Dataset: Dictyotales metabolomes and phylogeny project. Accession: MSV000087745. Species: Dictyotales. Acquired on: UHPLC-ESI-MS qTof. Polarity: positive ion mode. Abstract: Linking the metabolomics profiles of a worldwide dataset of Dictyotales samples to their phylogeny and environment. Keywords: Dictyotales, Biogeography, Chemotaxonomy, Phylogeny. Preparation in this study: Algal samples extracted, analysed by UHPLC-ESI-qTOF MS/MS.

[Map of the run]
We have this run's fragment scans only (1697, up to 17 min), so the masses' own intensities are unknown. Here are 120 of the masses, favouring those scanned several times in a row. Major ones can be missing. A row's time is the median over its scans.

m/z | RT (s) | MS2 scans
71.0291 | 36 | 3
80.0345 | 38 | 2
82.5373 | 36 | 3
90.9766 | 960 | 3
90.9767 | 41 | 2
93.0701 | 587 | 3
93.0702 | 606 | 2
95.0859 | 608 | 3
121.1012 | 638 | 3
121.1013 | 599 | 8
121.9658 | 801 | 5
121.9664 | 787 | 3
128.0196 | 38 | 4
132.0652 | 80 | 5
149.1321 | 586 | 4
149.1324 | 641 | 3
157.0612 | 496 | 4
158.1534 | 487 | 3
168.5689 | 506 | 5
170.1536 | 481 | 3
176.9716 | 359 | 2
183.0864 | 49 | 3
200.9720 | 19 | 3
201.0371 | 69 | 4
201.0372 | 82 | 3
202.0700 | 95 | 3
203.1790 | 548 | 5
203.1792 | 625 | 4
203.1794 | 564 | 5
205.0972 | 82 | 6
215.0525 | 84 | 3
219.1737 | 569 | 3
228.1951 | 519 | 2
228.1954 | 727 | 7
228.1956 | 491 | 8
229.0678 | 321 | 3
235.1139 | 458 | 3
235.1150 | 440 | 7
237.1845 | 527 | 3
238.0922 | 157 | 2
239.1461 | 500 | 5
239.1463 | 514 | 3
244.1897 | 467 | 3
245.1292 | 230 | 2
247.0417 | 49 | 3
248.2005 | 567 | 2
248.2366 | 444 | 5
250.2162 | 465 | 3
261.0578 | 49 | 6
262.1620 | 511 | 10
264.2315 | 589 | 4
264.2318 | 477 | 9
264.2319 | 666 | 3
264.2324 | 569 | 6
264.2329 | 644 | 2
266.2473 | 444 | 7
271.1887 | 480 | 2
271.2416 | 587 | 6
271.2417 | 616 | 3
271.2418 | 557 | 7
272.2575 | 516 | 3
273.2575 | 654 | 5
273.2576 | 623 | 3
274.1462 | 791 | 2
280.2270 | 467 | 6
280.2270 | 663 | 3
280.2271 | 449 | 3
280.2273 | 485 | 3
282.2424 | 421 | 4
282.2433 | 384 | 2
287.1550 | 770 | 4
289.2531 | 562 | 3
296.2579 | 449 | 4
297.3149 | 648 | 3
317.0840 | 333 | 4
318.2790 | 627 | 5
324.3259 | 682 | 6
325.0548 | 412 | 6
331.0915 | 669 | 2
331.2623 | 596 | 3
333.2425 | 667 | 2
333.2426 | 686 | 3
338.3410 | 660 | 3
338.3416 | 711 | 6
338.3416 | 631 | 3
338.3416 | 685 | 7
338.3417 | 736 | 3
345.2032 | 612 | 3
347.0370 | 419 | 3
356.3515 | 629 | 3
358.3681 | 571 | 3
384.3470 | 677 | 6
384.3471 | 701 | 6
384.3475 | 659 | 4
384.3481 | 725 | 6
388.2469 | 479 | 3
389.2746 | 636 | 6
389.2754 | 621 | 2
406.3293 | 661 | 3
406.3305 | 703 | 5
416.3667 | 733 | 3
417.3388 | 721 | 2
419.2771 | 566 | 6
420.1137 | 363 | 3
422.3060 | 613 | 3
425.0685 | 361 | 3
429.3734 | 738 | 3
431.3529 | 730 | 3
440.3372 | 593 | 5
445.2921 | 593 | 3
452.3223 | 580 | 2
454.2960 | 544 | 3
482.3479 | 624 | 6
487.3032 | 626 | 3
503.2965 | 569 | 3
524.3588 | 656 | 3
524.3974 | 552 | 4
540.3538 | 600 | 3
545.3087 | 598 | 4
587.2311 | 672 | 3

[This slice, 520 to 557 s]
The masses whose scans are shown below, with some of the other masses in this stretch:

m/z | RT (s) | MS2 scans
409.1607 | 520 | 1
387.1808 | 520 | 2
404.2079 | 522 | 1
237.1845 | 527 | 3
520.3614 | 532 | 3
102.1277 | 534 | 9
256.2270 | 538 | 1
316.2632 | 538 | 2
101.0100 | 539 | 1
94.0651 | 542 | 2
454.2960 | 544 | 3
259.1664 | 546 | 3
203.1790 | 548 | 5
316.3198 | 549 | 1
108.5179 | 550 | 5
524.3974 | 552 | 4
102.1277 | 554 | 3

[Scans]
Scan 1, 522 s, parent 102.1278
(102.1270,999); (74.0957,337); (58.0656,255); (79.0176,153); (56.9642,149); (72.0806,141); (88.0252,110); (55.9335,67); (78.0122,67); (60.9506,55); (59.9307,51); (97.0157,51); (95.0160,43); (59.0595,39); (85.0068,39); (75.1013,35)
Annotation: [M+H]+ of C6H15N; best candidate, uncertain: Triethylamine, CCN(CC)CC.

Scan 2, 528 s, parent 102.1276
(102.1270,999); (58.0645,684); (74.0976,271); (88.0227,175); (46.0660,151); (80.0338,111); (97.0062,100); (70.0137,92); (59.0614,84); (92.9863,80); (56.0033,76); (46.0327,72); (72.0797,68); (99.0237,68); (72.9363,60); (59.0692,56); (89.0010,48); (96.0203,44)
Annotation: The ion is C6H16N+. A better scan would help confirm this.

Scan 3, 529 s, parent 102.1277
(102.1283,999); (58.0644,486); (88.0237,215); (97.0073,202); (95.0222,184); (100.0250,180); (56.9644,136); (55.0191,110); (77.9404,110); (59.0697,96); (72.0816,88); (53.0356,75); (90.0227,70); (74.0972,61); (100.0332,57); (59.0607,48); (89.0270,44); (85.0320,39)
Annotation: Ion C6H16N+, likely [M+H]+ of C6H15N; structure open.

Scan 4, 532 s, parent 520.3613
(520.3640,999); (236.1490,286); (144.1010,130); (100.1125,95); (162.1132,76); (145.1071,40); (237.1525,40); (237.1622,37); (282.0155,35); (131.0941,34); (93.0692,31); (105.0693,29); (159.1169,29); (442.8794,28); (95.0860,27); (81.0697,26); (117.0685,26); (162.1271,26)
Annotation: [M+H]+ of LDGTS 20:5, C30H49NO6 (rule-based lipid annotation).
Peak formulas, by exact mass:
- 81.0697 C6H9+
- 93.0692 C7H9+
- 95.0860 C7H11+
- 100.1125 C6H14N+
- 105.0693 C8H9+
- 144.1010 C7H14NO2+
- 159.1169 C12H15+
- 162.1132 C7H16NO3+
- 162.1271 C11H16N+
- 236.1490 C10H22NO5+
- 520.3640 C30H50NO6+ (precursor)

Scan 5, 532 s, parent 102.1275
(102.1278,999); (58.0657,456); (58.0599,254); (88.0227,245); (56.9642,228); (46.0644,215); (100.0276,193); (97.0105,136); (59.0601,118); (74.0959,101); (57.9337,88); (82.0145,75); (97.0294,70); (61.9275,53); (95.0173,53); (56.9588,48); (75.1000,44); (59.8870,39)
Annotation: [M+H]+ of C6H15N; best candidate, uncertain: Triethylamine, CCN(CC)CC.

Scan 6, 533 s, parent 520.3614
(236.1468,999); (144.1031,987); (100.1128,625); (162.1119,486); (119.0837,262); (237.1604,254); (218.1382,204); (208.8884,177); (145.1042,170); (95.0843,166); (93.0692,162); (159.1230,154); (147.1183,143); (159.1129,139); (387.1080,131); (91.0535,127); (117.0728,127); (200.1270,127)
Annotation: Low-mass fragments fit 100.1128 C6H14N+, 93.0692 C7H9+, 91.0535 C7H7+. No formula scored well. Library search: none.

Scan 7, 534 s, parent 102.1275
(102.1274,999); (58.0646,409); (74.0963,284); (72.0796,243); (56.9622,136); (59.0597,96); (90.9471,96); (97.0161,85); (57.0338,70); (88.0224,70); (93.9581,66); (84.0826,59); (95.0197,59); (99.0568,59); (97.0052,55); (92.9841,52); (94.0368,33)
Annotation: Ion C6H16N+, likely [M+H]+ of C6H15N; structure open.

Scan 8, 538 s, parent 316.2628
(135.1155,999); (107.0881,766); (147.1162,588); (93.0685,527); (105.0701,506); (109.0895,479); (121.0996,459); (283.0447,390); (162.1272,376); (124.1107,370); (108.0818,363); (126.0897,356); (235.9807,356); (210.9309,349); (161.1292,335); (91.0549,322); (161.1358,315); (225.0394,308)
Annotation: Low-mass fragments fit 162.1272 C11H16N+, 147.1162 C11H15+, 105.0701 C8H9+, 91.0549 C7H7+. Possible markers: 91.0549 (benzyl or tropylium). No formula scored well. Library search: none.

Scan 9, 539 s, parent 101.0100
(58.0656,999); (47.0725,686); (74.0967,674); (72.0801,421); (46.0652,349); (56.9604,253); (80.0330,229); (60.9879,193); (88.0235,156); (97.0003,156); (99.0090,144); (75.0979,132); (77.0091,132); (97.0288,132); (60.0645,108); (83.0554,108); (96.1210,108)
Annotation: No formula scored well. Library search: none.

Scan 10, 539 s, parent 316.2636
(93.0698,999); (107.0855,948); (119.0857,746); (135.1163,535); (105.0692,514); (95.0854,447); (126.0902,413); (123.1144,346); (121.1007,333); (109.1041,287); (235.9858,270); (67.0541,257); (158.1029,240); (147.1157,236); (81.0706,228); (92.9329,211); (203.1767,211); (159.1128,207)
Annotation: Ion formula probably C21H34NO+.

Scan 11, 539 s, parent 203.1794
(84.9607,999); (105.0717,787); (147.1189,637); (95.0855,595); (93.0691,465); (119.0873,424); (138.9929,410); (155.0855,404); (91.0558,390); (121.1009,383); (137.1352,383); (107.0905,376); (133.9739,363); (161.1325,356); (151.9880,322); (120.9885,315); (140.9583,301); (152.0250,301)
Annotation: Precursor loses C3H6 to 161.1325. Low-mass fragments fit 161.1325 C12H17+, 121.1009 C9H13+, 95.0855 C7H11+, 93.0691 C7H9+. No formula scored well. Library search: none.

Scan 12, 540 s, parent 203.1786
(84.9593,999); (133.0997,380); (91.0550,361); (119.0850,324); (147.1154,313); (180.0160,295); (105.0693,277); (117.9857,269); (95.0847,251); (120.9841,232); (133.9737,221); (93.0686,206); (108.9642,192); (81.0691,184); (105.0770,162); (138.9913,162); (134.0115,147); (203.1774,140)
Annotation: Ion formula probably C15H23+. Much of the strong signal is not assigned to this ion.

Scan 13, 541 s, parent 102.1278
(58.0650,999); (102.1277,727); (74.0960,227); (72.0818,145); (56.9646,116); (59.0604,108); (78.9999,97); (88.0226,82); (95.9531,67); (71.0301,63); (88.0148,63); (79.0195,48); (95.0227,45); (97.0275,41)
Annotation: [M+H]+ of C6H15N; best candidate, uncertain: Triethylamine, CCN(CC)CC. Class: Organonitrogen compounds. A better scan would help confirm this.
Ranked candidates for C6H15N [M+H]+:
- 63% Triethylamine, CCN(CC)CC
- 37% not listed
Peak formulas, by exact mass:
- 58.0650 C3H8N+ (loss of C3H8)
- 72.0818 C4H10N+ (loss of C2H6)
- 74.0960 C4H12N+ (loss of C2H4)
- 102.1277 C6H16N+ (precursor)

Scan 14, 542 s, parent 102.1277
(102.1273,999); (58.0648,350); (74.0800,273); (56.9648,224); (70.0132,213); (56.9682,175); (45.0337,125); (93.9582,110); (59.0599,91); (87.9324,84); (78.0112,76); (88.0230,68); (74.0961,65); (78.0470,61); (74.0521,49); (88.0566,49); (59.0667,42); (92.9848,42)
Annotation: Ion C6H16N+, likely [M+H]+ of C6H15N; structure open.

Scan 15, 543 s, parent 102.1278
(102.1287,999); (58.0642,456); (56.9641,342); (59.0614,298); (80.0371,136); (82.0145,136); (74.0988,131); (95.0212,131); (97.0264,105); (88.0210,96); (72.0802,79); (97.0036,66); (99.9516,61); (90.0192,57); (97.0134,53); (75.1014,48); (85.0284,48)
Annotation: The ion is C6H16N+. A better scan would help confirm this.

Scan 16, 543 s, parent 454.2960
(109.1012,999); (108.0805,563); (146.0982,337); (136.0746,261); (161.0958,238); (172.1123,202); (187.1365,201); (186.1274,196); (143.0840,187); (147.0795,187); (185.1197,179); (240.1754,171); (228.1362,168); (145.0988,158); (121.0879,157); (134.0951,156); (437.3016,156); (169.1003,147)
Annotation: Low-mass fragments fit 172.1123 C12H14N+, 109.1012 C8H13+, 108.0805 C7H10N+. No formula scored well. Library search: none.

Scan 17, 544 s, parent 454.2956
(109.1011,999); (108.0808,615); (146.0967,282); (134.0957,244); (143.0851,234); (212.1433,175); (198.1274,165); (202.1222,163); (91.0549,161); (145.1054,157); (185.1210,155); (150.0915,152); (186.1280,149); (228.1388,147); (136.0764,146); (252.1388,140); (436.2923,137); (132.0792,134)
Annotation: Low-mass fragments fit 150.0915 C9H12NO+, 146.0967 C10H12N+, 143.0851 C11H11+, 136.0764 C8H10NO+, 134.0957 C9H12N+, 109.1011 C8H13+, 108.0808 C7H10N+, 91.0549 C7H7+. Possible markers: 91.0549 (benzyl or tropylium). Formula candidates: C28H40NO4+ 0.41. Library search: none.

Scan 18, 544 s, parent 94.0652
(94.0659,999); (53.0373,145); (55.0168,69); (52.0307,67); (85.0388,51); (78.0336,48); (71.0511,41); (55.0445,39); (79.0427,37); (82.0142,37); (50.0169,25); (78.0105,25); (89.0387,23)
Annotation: Ion formula probably C6H8N+.

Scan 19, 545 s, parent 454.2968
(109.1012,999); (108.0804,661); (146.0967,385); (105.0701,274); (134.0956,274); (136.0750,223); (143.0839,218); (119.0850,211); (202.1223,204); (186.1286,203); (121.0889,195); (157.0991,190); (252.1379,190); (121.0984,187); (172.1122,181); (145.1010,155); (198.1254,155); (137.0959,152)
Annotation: Low-mass fragments fit 172.1122 C12H14N+, 146.0967 C10H12N+, 145.1010 C11H13+, 134.0956 C9H12N+, 119.0850 C9H11+, 109.1012 C8H13+, 108.0804 C7H10N+, 105.0701 C8H9+. No formula scored well. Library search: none.

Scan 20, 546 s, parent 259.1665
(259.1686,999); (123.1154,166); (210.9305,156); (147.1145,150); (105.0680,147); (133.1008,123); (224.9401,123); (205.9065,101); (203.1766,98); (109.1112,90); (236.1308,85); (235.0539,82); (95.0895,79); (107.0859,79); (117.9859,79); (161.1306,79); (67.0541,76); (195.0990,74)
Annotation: Ion formula probably C15H24NaO2+.

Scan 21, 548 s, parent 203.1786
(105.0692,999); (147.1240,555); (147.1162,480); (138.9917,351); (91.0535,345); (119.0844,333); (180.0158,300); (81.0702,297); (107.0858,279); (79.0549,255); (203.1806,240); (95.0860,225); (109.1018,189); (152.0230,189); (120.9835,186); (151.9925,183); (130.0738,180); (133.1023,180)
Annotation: The ion is C15H23+.

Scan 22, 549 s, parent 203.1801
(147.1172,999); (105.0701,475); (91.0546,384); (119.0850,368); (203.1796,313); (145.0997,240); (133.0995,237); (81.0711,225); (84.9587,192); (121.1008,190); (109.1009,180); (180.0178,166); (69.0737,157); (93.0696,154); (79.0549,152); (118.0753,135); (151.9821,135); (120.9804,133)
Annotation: The ion is C15H23+.
Peak formulas, by exact mass:
- 79.0549 C6H7+
- 91.0546 C7H7+
- 93.0696 C7H9+
- 105.0701 C8H9+ (loss of C7H14)
- 109.1009 C8H13+ (loss of C7H10)
- 119.0850 C9H11+ (loss of C6H12)
- 121.1008 C9H13+ (loss of C6H10)
- 147.1172 C11H15+ (loss of C4H8)
- 203.1796 C15H23+ (precursor)

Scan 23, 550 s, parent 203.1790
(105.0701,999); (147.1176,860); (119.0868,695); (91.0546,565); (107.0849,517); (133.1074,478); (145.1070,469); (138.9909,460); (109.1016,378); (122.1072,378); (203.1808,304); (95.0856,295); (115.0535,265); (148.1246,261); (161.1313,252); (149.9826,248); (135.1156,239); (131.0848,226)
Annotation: The ion is C15H23+.

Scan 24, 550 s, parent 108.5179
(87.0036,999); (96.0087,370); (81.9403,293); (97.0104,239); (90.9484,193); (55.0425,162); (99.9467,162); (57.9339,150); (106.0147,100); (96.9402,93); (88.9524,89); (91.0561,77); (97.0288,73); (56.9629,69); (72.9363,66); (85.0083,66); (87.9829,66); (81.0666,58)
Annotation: No formula scored well. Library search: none.

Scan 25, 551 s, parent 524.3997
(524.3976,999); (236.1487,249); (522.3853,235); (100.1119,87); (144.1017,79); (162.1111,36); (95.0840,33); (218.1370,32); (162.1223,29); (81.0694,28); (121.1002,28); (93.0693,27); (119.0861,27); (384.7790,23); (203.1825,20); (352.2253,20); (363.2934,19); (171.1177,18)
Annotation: Low-mass fragments fit 171.1177 C13H15+, 119.0861 C9H11+, 100.1119 C6H14N+, 93.0693 C7H9+, 81.0694 C6H9+. No formula scored well. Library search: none.

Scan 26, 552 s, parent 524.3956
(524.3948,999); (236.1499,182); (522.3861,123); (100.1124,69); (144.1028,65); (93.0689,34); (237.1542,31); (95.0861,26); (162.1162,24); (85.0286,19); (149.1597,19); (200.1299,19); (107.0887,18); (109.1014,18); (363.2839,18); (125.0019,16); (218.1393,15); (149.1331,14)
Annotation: lyso-DGTS or lyso-DGTA betaine lipid; LDGTS 20:3; C30H53NO6; [M+H]+.
Peak formulas, by exact mass:
- 85.0286 C4H5O2+
- 95.0861 C7H11+
- 100.1124 C6H14N+
- 109.1014 C8H13+
- 144.1028 C7H14NO2+
- 149.1331 C11H17+
- 218.1393 C10H20NO4+
- 236.1499 C10H22NO5+
- 524.3948 C30H54NO6+ (precursor)

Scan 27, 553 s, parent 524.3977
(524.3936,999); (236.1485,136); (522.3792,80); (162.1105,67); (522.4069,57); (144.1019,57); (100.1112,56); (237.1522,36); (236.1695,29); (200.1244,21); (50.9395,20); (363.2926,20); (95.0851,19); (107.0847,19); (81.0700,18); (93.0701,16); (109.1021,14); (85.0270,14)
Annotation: Low-mass fragments fit 109.1021 C8H13+, 107.0847 C8H11+, 100.1112 C6H14N+, 95.0851 C7H11+, 93.0701 C7H9+, 81.0700 C6H9+. No formula scored well. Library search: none.

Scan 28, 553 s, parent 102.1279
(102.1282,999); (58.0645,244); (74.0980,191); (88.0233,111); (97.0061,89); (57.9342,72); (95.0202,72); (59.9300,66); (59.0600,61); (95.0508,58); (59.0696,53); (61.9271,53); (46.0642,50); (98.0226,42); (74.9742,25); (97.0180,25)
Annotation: Ion C6H16N+, likely [M+H]+ of C6H15N; structure open.

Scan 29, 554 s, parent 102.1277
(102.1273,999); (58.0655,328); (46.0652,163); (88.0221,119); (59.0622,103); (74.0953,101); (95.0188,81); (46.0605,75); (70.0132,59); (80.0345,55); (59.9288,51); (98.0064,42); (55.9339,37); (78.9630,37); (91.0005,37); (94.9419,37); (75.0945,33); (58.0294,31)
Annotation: Ion C6H16N+, likely [M+H]+ of C6H15N; structure open.

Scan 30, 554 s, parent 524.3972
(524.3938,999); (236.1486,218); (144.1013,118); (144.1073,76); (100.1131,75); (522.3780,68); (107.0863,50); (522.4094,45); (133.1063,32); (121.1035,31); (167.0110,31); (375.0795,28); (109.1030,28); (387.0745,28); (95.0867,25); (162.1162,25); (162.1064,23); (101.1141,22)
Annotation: Ion formula probably C30H54NO6+. A better scan would help confirm this.

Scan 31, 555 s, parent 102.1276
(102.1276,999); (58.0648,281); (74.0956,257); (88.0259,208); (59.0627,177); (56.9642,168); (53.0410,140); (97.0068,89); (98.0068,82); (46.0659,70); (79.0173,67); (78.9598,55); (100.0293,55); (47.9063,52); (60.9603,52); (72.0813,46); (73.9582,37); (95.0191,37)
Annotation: [M+H]+ of C6H15N; best candidate, uncertain: Triethylamine, CCN(CC)CC.

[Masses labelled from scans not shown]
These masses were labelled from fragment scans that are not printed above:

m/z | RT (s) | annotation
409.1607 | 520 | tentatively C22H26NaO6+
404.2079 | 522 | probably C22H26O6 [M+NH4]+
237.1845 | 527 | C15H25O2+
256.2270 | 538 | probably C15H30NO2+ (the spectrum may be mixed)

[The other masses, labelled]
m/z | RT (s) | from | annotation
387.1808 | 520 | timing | probably [M+H]+ of the molecule that gives 404.2079 (C22H26O6)
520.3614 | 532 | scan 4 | LDGTS 20:5, C30H49NO6 [M+H]+
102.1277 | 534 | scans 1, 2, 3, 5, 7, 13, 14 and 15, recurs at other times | tentatively Triethylamine, C6H15N [M+H]+, usually a lab contaminant (perhaps background, or a peak's tail)
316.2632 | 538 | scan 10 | tentatively C21H34NO+
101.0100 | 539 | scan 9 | unlabelled
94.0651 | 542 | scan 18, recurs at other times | tentatively C6H8N+ (perhaps background, or a peak's tail)
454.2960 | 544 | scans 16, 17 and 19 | unlabelled
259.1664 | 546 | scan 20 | tentatively C15H24NaO2+
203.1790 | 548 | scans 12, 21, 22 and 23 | tentatively C15H23+ (the spectrum may be mixed)
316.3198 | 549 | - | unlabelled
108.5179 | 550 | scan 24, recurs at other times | unlabelled (perhaps background, or a peak's tail)
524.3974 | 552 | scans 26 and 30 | LDGTS 20:3, C30H53NO6 [M+H]+
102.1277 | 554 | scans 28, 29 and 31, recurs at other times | tentatively Triethylamine, C6H15N [M+H]+, usually a lab contaminant (perhaps background, or a peak's tail)

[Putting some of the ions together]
- At 522 s, 2 masses probably come from one molecule, C22H26O6: 404.2079 [M+NH4]+ and 387.1808 [M+H]+.